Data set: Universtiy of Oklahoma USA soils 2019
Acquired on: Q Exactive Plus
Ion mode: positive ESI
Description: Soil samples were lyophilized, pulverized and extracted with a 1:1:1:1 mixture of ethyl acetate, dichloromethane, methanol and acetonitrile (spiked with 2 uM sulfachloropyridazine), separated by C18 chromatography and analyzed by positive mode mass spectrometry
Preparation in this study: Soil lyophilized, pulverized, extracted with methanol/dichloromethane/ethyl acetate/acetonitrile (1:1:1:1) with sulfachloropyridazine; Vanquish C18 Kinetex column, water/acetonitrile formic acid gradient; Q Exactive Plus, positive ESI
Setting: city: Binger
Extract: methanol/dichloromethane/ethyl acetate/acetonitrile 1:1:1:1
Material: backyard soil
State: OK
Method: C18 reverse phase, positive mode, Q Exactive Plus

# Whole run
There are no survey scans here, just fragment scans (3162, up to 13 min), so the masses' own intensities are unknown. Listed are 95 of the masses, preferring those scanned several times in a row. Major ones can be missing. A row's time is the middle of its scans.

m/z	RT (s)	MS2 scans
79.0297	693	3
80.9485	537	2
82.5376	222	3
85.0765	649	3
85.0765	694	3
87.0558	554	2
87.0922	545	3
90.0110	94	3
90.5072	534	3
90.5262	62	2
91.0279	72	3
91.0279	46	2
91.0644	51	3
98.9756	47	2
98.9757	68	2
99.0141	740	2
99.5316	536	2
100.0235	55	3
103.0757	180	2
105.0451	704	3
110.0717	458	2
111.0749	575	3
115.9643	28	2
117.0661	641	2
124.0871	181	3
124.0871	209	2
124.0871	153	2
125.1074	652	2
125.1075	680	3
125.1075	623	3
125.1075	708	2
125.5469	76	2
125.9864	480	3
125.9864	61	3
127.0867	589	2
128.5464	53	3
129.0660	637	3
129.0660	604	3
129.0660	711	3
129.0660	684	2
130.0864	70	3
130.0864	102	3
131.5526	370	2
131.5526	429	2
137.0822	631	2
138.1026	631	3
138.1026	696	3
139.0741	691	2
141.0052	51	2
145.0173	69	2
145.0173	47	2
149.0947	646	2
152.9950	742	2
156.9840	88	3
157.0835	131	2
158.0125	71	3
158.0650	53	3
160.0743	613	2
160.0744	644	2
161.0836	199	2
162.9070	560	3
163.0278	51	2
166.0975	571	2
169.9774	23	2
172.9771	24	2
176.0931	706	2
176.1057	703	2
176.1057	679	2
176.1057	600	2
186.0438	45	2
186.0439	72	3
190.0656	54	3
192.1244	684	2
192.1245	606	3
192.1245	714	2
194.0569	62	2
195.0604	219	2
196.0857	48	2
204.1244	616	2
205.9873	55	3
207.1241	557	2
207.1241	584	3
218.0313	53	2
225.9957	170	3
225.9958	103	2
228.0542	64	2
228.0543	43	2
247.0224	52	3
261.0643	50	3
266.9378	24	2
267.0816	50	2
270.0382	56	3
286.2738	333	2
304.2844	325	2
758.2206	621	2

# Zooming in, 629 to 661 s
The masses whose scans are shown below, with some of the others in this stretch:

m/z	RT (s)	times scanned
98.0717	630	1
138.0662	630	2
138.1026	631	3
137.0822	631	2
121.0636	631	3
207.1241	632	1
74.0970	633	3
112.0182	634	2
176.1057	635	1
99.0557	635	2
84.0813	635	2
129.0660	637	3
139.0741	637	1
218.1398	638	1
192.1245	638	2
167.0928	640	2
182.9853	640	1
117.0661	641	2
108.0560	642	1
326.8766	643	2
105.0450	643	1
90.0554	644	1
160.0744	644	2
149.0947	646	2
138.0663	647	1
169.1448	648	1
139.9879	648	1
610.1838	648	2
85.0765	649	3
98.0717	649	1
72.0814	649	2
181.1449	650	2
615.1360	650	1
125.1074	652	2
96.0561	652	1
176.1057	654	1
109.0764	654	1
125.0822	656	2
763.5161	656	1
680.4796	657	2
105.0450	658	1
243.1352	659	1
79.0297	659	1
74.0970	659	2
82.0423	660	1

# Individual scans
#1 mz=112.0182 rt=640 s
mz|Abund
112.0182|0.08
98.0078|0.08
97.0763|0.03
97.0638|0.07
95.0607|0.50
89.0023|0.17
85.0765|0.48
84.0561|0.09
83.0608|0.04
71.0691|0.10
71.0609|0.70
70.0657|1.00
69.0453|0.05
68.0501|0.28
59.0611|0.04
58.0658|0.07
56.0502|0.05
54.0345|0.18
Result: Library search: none. Formula: undetermined.

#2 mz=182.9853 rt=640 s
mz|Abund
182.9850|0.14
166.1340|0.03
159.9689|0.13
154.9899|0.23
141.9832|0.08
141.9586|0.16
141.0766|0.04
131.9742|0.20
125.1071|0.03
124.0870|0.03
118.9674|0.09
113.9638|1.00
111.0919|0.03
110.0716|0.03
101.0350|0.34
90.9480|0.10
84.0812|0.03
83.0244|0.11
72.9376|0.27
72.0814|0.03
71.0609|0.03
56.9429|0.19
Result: Reads as iron adduct ion (FeC5H7N2O2+). (p = 0.89)

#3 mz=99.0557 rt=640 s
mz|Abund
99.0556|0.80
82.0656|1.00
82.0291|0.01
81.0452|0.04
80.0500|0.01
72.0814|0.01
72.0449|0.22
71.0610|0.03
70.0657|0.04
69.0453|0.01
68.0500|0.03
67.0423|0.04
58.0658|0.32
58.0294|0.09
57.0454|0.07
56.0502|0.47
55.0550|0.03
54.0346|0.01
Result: C4H7N2O+; most likely C4H6N2O as [M+H]+. No structure assigned.

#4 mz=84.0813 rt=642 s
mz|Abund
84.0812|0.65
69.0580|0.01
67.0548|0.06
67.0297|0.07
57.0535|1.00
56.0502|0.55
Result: C5H10N+; most likely C5H9N as [M+H]+. No structure assigned.

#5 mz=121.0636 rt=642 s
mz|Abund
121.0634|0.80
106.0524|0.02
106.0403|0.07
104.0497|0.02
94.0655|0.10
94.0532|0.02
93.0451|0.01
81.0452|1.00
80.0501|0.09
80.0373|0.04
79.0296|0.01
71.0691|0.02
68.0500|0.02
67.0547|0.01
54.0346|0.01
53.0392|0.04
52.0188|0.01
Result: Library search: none. Formula: undetermined. By mass alone: 81.0452 C4H5N2+, 80.0501 C5H6N+.

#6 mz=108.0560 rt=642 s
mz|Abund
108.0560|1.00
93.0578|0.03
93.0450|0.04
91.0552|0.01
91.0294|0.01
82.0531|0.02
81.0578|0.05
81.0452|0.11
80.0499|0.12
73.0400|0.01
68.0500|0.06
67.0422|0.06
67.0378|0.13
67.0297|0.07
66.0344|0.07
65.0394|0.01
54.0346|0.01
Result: The ion is C5H6N3+.

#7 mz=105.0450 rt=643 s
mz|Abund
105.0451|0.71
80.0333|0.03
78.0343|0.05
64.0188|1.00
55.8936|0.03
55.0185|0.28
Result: Ion formula probably C6H5N2+. A better scan would help confirm this. (p = 0.89).
Peaks: 64.0188: C4H2N+ (loss of C2H3N) | 78.0343: C5H4N+ (loss of HCN) | 105.0451: C6H5N2+ (precursor)

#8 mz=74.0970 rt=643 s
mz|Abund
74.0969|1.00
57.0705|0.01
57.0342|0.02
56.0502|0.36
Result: Ion formula probably C4H12N+. May be an in-source fragment.

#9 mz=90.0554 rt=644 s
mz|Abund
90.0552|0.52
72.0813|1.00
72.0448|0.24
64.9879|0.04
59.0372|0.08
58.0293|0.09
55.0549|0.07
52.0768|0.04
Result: Ion formula probably C3H8NO2+.

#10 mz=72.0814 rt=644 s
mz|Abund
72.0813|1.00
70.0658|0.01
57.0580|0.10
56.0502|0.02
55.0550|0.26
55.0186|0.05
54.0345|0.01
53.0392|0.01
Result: C4H10N+; most likely C4H9N as [M+H]+. No structure assigned. (p = 0.90).
Chance of each structure: Pyrrolidine, C1CCNC1 as [M+H]+ (0.24) | 1-amino-2-methylpropan-2-ol, CC(C)(O)CN as [M+H-H2O]+ (0.05) | other (0.71)
Peaks: 55.0550: C4H7+ (loss of NH3) | 56.0502: C3H6N+ (loss of CH4) | 72.0813: C4H10N+ (precursor)

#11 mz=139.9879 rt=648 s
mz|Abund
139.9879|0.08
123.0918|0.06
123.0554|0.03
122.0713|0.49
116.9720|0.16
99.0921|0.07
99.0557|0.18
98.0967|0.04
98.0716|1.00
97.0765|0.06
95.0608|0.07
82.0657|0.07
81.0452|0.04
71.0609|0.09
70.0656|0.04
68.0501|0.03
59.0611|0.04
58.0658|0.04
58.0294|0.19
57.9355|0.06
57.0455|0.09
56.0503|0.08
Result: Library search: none. Formula: undetermined.

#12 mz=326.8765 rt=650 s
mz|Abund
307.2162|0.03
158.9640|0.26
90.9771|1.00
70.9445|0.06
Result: Reads as salt cluster ion (C2H4O4Cl2F3Na3K+). (p = 0.96)

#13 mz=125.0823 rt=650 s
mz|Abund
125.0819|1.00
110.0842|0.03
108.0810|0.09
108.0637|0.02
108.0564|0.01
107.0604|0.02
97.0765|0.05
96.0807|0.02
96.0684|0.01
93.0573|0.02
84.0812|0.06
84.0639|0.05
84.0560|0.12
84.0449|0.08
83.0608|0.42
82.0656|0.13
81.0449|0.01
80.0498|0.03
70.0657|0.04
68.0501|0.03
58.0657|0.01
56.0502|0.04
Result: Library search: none. Formula candidates: C5H9N4+, score 0.45. By mass alone: 108.0810 C7H10N+, 97.0765 C5H9N2+, 84.0812 C5H10N+, 84.0449 C4H6NO+, 83.0608 C4H7N2+, 82.0656 C5H8N+, 80.0498 C5H6N+, 70.0657 C4H8N+, 68.0501 C4H6N+, 56.0502 C3H6N+. Often a marker: 84.0449 (glutamate or glutamine fragment); isomers are possible.

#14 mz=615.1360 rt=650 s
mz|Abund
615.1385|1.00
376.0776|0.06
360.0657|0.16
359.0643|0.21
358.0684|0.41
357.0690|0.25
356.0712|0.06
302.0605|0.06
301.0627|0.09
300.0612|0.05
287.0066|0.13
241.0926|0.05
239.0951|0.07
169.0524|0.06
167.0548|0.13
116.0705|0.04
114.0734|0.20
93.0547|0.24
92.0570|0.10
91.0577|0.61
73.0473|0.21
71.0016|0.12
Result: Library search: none. Formula: undetermined. By mass alone: 116.0705 C5H10NO2+, 93.0547 C3H9O3+.

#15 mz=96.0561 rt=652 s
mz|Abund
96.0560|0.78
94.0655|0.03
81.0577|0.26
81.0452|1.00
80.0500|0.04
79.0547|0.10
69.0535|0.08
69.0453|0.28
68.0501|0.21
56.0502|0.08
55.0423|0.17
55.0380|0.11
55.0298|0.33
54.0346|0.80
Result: Ion formula probably C4H6N3+.

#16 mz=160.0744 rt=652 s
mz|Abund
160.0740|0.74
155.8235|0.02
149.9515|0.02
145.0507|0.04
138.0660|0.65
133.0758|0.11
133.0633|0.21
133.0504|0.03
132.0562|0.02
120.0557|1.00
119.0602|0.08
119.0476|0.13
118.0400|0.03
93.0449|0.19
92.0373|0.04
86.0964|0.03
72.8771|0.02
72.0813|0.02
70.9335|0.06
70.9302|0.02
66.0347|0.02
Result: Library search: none. Formula: undetermined. Losses from the precursor: HCN to 133.0633. By mass alone: 119.0602 C7H7N2+, 93.0449 C5H5N2+.

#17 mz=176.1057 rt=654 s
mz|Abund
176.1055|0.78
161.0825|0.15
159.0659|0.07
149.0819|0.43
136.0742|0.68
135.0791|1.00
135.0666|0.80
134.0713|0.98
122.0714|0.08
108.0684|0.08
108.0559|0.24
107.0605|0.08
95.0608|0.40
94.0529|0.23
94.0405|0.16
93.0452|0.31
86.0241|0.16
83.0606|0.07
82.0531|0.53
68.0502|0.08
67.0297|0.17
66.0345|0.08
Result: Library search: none. Formula: undetermined. By mass alone: 107.0605 C6H7N2+, 68.0502 C4H6N+, 66.0345 C4H4N+.

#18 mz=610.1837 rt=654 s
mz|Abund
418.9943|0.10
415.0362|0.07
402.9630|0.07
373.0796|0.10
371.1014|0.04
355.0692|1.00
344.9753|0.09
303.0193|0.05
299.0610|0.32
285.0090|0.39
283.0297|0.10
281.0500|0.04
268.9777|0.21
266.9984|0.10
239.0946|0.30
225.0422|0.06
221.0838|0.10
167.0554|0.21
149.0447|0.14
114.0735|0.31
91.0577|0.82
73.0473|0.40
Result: Likely siloxane background ion. (p = 0.95)

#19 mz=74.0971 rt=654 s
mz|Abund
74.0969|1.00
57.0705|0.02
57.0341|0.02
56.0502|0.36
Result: Ion formula probably C4H12N+. May be an in-source fragment.

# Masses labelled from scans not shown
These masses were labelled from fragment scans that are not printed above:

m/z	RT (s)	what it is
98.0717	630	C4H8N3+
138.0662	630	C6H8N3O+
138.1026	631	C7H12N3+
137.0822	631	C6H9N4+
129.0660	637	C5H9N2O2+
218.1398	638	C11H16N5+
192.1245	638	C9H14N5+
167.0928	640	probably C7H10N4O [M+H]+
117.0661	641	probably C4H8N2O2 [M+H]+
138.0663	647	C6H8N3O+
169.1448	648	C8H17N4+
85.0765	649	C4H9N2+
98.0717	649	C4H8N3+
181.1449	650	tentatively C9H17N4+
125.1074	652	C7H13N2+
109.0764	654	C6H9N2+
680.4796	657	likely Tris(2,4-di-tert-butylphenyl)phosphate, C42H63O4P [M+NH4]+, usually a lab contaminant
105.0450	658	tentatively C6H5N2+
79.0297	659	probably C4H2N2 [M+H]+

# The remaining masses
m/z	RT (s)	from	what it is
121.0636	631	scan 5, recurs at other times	not assigned (perhaps background, or a peak's tail)
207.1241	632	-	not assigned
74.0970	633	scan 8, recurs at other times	tentatively C4H12N+ (perhaps background, or a peak's tail)
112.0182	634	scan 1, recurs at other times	not assigned (perhaps background, or a peak's tail)
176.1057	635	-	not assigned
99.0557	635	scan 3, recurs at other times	probably C4H6N2O [M+H]+ (perhaps background, or a peak's tail)
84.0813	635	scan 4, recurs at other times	probably C5H9N [M+H]+ (perhaps background, or a peak's tail)
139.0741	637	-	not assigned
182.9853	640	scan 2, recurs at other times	probably an iron adduct ion (perhaps background, or a peak's tail)
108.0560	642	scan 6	probably C5H6N3+
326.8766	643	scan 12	probably a salt cluster ion
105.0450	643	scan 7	tentatively C6H5N2+
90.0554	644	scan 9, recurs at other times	tentatively C3H8NO2+ (perhaps background, or a peak's tail)
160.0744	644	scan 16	not assigned
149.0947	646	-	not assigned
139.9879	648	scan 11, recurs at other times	not assigned (perhaps background, or a peak's tail)
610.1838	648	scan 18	probably a siloxane background ion
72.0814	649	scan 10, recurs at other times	probably C4H9N [M+H]+ (perhaps background, or a peak's tail)
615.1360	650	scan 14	not assigned
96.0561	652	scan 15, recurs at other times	tentatively C4H6N3+ (perhaps background, or a peak's tail)
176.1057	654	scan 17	not assigned
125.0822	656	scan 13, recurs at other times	not assigned (perhaps background, or a peak's tail)
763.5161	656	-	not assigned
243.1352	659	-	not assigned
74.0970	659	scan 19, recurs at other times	tentatively C4H12N+ (perhaps background, or a peak's tail)
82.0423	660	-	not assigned